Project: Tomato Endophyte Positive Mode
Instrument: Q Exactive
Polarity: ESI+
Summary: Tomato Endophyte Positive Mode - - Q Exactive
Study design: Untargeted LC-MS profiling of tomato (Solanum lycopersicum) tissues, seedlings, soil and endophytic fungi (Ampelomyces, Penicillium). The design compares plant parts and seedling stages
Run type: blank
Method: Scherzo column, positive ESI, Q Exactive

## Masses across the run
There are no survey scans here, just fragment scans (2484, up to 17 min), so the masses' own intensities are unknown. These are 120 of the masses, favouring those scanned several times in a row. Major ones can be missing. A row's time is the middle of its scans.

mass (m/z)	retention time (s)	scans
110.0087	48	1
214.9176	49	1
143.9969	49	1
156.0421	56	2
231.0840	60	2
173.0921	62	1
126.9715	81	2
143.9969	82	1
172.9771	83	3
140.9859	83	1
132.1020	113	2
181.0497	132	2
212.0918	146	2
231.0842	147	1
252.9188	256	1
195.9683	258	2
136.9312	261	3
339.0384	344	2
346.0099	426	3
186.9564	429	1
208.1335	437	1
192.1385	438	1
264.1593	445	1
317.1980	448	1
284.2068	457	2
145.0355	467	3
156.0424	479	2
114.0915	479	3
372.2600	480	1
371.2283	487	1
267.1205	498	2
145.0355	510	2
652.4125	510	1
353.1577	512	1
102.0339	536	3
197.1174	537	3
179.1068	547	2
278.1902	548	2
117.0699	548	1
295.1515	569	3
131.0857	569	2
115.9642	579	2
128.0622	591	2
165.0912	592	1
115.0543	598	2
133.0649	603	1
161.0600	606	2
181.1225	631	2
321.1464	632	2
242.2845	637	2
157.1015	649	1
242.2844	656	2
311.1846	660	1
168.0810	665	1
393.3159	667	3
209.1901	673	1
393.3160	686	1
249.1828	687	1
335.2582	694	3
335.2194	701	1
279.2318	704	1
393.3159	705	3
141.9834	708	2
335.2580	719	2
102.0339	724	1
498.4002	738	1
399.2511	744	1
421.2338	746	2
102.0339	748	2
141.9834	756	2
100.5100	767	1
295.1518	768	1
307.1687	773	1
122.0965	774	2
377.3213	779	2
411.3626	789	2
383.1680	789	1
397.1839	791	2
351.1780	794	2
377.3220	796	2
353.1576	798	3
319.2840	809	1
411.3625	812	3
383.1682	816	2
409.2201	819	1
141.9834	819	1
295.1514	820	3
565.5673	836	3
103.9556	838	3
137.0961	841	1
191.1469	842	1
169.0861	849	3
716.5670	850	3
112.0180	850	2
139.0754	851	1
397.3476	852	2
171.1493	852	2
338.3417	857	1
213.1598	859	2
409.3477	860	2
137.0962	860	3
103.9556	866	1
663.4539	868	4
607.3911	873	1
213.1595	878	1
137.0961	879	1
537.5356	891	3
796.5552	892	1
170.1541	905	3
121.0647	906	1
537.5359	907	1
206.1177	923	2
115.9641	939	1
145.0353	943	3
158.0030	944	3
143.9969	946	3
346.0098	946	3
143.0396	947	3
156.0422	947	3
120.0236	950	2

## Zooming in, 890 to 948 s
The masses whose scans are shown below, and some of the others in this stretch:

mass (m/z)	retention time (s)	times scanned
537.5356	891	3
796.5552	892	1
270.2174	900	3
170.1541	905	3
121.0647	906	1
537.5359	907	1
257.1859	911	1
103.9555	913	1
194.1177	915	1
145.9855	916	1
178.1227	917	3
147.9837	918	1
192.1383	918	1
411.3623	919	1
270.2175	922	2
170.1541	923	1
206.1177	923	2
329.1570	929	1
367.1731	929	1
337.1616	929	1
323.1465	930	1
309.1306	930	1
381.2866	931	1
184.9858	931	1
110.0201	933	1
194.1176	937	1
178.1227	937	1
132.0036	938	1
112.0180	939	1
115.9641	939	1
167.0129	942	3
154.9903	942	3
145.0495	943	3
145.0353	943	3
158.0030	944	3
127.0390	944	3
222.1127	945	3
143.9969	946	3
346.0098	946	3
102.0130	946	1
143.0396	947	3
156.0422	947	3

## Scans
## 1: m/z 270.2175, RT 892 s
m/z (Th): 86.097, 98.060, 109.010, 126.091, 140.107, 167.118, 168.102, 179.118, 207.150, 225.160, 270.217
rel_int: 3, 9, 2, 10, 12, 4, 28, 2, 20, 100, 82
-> C14H28N3O2+; most likely C14H27N3O2 as [M+H]+. No structure assigned.
Peaks: 98.060 C5H8NO+; 126.091 C7H12NO+; 140.107 C8H14NO+; 168.102 C9H14NO2+; 207.150 C12H19N2O+; 225.160 C12H21N2O2+ loss of C2H7N; 270.217 C14H28N3O2+ (precursor)

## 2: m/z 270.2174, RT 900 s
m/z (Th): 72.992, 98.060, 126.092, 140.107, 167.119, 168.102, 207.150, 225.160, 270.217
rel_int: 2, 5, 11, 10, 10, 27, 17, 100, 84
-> C14H28N3O2+; most likely C14H27N3O2 as [M+H]+. No structure assigned.
Peaks: 98.060 C5H8NO+; 126.092 C7H12NO+; 140.107 C8H14NO+; 167.119 C9H15N2O+; 168.102 C9H14NO2+; 207.150 C12H19N2O+; 225.160 C12H21N2O2+ loss of C2H7N; 270.217 C14H28N3O2+ (precursor)

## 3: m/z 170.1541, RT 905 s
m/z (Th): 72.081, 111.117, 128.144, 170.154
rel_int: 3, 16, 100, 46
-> C10H20NO+; most likely C10H19NO as [M+H]+. No structure assigned.
Peaks: 111.117 C8H15+ loss of C2H5NO; 128.144 C8H18N+ loss of C2H2O; 170.154 C10H20NO+ (precursor)

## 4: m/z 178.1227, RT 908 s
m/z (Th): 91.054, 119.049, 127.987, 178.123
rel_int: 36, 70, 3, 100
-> Ion formula C11H16NO+; adduct and structure open.
Peaks: 91.054 C7H7+ loss of C4H9NO; 119.049 C8H7O+ loss of C3H9N; 178.123 C11H16NO+ (precursor)

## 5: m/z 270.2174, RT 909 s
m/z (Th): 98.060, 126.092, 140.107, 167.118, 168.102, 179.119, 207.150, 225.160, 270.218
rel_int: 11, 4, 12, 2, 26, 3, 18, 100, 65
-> C14H28N3O2+; most likely C14H27N3O2 as [M+H]+. No structure assigned.
Peaks: 98.060 C5H8NO+; 126.092 C7H12NO+; 140.107 C8H14NO+; 168.102 C9H14NO2+; 207.150 C12H19N2O+; 225.160 C12H21N2O2+ loss of C2H7N; 270.218 C14H28N3O2+ (precursor)

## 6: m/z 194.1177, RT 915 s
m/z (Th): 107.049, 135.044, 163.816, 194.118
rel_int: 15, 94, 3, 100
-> Ion formula C11H16NO2+; adduct and structure open.
Peaks: 107.049 C7H7O+ loss of C4H9NO; 135.044 C8H7O2+ loss of C3H9N; 194.118 C11H16NO2+ (precursor)

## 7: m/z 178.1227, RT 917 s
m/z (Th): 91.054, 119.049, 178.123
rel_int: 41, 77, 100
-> Ion formula C11H16NO+; adduct and structure open.
Peaks: 91.054 C7H7+ loss of C4H9NO; 119.049 C8H7O+ loss of C3H9N; 178.123 C11H16NO+ (precursor)
Structure candidates for C11H16NO [M]+, most likely first: trimethyl(phenacyl)azanium, C[N+](C)(C)CC(=O)c1ccccc1: 0.28; (2-formylphenyl)methyl-trimethylazanium, C[N+](C)(C)Cc1ccccc1C=O: 0.18; [(E)-2-(4-hydroxyphenyl)ethenyl]-trimethylazanium, C[N+](C)(C)C=Cc1ccc(O)cc1: 0.13; trimethyl-(4-methylbenzoyl)azanium, Cc1ccc(C(=O)[N+](C)(C)C)cc1: 0.05; not listed: 0.36

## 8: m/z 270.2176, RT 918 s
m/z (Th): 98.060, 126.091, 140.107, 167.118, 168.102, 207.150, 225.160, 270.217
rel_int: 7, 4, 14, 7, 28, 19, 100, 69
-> C14H28N3O2+; most likely C14H27N3O2 as [M+H]+. No structure assigned.
Peaks: 98.060 C5H8NO+; 126.091 C7H12NO+; 140.107 C8H14NO+; 167.118 C9H15N2O+; 168.102 C9H14NO2+; 207.150 C12H19N2O+; 225.160 C12H21N2O2+ loss of C2H7N; 270.217 C14H28N3O2+ (precursor)

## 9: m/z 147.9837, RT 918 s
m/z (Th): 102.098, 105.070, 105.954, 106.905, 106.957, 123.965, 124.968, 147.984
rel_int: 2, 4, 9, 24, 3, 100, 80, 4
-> Likely inorganic or metal-containing ion.

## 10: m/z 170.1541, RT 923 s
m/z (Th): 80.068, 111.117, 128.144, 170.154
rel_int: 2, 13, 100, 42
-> C10H20NO+; most likely C10H19NO as [M+H]+. No structure assigned.
Peaks: 111.117 C8H15+ loss of C2H5NO; 128.144 C8H18N+ loss of C2H2O; 170.154 C10H20NO+ (precursor)

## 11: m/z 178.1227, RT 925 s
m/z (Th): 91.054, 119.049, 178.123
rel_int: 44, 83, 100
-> Ion formula C11H16NO+; adduct and structure open.
Peaks: 91.054 C7H7+ loss of C4H9NO; 119.049 C8H7O+ loss of C3H9N; 178.123 C11H16NO+ (precursor)
Structure candidates for C11H16NO [M]+, most likely first: trimethyl(phenacyl)azanium, C[N+](C)(C)CC(=O)c1ccccc1: 0.28; (2-formylphenyl)methyl-trimethylazanium, C[N+](C)(C)Cc1ccccc1C=O: 0.18; [(E)-2-(4-hydroxyphenyl)ethenyl]-trimethylazanium, C[N+](C)(C)C=Cc1ccc(O)cc1: 0.13; trimethyl-(4-methylbenzoyl)azanium, Cc1ccc(C(=O)[N+](C)(C)C)cc1: 0.05; not listed: 0.36

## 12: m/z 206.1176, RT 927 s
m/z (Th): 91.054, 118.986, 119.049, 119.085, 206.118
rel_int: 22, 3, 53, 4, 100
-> Ion formula C12H16NO2+; adduct and structure open.
Peaks: 91.054 C7H7+; 119.049 C8H7O+ loss of C4H9NO; 119.085 C9H11+ loss of C3H5NO2; 206.118 C12H16NO2+ (precursor)

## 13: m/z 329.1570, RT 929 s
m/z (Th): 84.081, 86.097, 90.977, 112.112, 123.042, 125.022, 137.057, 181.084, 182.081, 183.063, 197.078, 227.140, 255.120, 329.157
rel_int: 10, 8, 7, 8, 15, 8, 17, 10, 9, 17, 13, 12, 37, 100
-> Small ions: 112.112 C7H14N+, 86.097 C5H12N+, 84.081 C5H10N+. Formula: undetermined. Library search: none.

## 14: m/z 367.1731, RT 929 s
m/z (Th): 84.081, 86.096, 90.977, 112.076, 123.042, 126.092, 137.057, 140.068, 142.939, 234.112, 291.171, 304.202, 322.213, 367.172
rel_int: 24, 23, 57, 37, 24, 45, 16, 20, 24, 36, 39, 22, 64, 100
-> Small ions: 126.092 C7H12NO+, 112.076 C6H10NO+, 86.096 C5H12N+, 84.081 C5H10N+. Formula: undetermined. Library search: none.

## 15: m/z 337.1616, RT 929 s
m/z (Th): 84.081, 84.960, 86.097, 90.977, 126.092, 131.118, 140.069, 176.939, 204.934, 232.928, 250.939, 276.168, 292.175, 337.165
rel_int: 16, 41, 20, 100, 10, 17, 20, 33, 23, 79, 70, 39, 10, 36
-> Small ions: 131.118 C6H15N2O+, 126.092 C7H12NO+, 86.097 C5H12N+, 84.081 C5H10N+. Formula: undetermined. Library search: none.

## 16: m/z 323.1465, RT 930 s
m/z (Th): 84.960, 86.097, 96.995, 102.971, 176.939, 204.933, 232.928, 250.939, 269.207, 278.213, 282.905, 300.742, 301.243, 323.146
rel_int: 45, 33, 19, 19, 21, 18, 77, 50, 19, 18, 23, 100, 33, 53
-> Small ions: 86.097 C5H12N+. Formula: undetermined. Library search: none.

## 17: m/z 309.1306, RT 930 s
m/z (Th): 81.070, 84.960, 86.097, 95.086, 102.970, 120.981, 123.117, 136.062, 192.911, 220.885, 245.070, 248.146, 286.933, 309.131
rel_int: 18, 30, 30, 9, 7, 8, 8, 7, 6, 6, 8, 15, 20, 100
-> Best ion formula, uncertain: C11H21N2O8+. This spectrum alone may not be enough to confirm it.

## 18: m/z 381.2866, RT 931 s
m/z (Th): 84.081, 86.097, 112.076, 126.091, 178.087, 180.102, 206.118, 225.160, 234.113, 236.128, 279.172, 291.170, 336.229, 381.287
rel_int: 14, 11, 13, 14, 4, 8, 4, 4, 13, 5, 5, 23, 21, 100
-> Neutral losses: C2H7N to 336.229. Small ions: 112.076 C6H10NO+, 86.097 C5H12N+, 84.081 C5H10N+. Candidate ion formulas, none certain: C20H37N4O3+, score 0.10. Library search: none.

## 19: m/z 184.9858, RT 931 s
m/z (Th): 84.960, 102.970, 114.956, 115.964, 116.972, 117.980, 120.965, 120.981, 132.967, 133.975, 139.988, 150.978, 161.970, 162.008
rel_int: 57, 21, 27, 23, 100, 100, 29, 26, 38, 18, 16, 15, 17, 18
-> Likely inorganic or metal-containing ion.

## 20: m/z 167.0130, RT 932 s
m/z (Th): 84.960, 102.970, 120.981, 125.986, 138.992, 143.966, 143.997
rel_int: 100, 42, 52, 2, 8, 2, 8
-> Likely inorganic or metal-containing ion.

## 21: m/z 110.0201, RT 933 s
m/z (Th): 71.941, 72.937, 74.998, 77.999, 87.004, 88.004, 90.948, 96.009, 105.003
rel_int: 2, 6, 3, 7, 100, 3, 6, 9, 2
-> Likely inorganic or metal-containing ion.

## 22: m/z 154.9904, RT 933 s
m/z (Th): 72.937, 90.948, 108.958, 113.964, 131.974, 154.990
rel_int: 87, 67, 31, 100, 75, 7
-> Likely inorganic or metal-containing ion.

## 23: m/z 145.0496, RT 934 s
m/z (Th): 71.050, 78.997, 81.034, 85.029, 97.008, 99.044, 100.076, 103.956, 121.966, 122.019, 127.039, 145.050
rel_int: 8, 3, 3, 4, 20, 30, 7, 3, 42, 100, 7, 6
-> Ion formula C6H9O4+; adduct and structure open. Much of the strong signal is not assigned to this ion.

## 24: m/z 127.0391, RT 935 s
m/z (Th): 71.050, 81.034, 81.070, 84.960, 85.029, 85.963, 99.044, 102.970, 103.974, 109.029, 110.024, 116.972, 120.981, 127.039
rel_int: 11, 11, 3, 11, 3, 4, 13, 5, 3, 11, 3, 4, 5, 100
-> Ion formula C6H7O3+; adduct and structure open. A better scan would help confirm this.
Peaks: 71.050 C4H7O+ loss of C2O2; 81.034 C5H5O+ loss of CH2O2; 85.029 C4H5O2+ loss of C2H2O; 99.044 C5H7O2+ loss of CO; 109.029 C6H5O2+ loss of H2O; 127.039 C6H7O3+ (precursor)

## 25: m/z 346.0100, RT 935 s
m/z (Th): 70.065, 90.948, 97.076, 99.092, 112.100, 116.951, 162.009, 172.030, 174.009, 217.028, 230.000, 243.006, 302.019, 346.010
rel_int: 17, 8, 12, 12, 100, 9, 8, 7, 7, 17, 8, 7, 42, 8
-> Small ions: 99.092 C5H11N2+, 97.076 C5H9N2+, 70.065 C4H8N+. Formula: undetermined. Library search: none.

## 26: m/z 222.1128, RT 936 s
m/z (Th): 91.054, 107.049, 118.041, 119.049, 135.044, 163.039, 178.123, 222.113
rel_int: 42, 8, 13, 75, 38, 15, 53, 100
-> Ion formula C12H16NO3+; adduct and structure open.
Peaks: 91.054 C7H7+; 107.049 C7H7O+; 118.041 C8H6O+•; 119.049 C8H7O+; 135.044 C8H7O2+ loss of C4H9NO; 163.039 C9H7O3+ loss of C3H9N; 178.123 C11H16NO+ loss of CO2; 222.113 C12H16NO3+ (precursor)

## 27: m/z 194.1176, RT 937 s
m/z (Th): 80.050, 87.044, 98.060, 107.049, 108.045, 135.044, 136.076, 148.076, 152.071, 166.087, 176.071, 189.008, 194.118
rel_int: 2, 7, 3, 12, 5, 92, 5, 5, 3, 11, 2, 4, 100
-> Ion formula C11H16NO2+; adduct and structure open.
Peaks: 87.044 C4H7O2+; 107.049 C7H7O+ loss of C4H9NO; 108.045 C6H6NO+ loss of C5H10O; 135.044 C8H7O2+ loss of C3H9N; 136.076 C8H10NO+ loss of C3H6O; 148.076 C9H10NO+ loss of C2H6O; 166.087 C9H12NO2+ loss of C2H4; 194.118 C11H16NO2+ (precursor)

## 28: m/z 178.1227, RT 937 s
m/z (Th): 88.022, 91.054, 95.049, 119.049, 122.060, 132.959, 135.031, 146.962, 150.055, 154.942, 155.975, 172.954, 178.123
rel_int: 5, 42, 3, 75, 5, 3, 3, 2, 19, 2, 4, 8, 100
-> Ion formula C11H16NO+; adduct and structure open.
Peaks: 91.054 C7H7+ loss of C4H9NO; 95.049 C6H7O+ loss of C5H9N; 119.049 C8H7O+ loss of C3H9N; 122.060 C7H8NO+ loss of C4H8; 178.123 C11H16NO+ (precursor)

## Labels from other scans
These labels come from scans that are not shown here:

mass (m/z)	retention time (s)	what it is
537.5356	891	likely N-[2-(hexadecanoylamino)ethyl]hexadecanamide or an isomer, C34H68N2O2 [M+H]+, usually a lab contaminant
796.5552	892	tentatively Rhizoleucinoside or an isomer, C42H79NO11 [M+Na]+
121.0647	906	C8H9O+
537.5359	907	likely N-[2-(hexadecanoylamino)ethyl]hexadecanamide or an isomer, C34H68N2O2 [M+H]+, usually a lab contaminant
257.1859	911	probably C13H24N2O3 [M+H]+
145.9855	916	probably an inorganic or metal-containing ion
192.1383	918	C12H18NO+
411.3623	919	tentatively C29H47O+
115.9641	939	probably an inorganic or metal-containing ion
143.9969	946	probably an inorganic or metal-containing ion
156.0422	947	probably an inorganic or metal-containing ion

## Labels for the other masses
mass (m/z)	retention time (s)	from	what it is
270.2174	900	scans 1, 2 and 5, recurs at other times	probably C14H27N3O2 [M+H]+ (perhaps background, or a peak's tail)
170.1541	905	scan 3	probably C10H19NO [M+H]+
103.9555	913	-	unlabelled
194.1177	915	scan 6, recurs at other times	C11H16NO2+ (perhaps background, or a peak's tail)
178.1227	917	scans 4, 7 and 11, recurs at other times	C11H16NO+ (perhaps background, or a peak's tail)
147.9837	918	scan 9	probably an inorganic or metal-containing ion
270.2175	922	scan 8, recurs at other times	probably C14H27N3O2 [M+H]+ (perhaps background, or a peak's tail)
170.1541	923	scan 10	probably C10H19NO [M+H]+
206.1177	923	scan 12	C12H16NO2+
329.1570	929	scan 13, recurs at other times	unlabelled (perhaps background, or a peak's tail)
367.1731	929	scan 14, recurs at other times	unlabelled (perhaps background, or a peak's tail)
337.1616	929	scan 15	unlabelled
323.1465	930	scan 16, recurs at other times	unlabelled (perhaps background, or a peak's tail)
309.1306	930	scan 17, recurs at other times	tentatively C11H21N2O8+ (perhaps background, or a peak's tail)
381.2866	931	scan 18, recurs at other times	unlabelled (perhaps background, or a peak's tail)
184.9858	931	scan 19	probably an inorganic or metal-containing ion
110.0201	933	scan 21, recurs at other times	probably an inorganic or metal-containing ion (perhaps background, or a peak's tail)
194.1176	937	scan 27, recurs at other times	C11H16NO2+ (perhaps background, or a peak's tail)
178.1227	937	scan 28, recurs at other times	C11H16NO+ (perhaps background, or a peak's tail)
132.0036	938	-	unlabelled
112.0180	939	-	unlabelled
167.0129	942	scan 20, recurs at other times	probably an inorganic or metal-containing ion (perhaps background, or a peak's tail)
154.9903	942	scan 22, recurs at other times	probably an inorganic or metal-containing ion (perhaps background, or a peak's tail)
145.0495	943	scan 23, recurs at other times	probably C6H9O4+ (the spectrum may be mixed) (perhaps background, or a peak's tail)
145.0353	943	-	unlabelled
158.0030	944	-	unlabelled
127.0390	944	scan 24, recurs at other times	probably C6H7O3+ (perhaps background, or a peak's tail)
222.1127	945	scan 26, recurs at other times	C12H16NO3+ (perhaps background, or a peak's tail)
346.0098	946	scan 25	unlabelled
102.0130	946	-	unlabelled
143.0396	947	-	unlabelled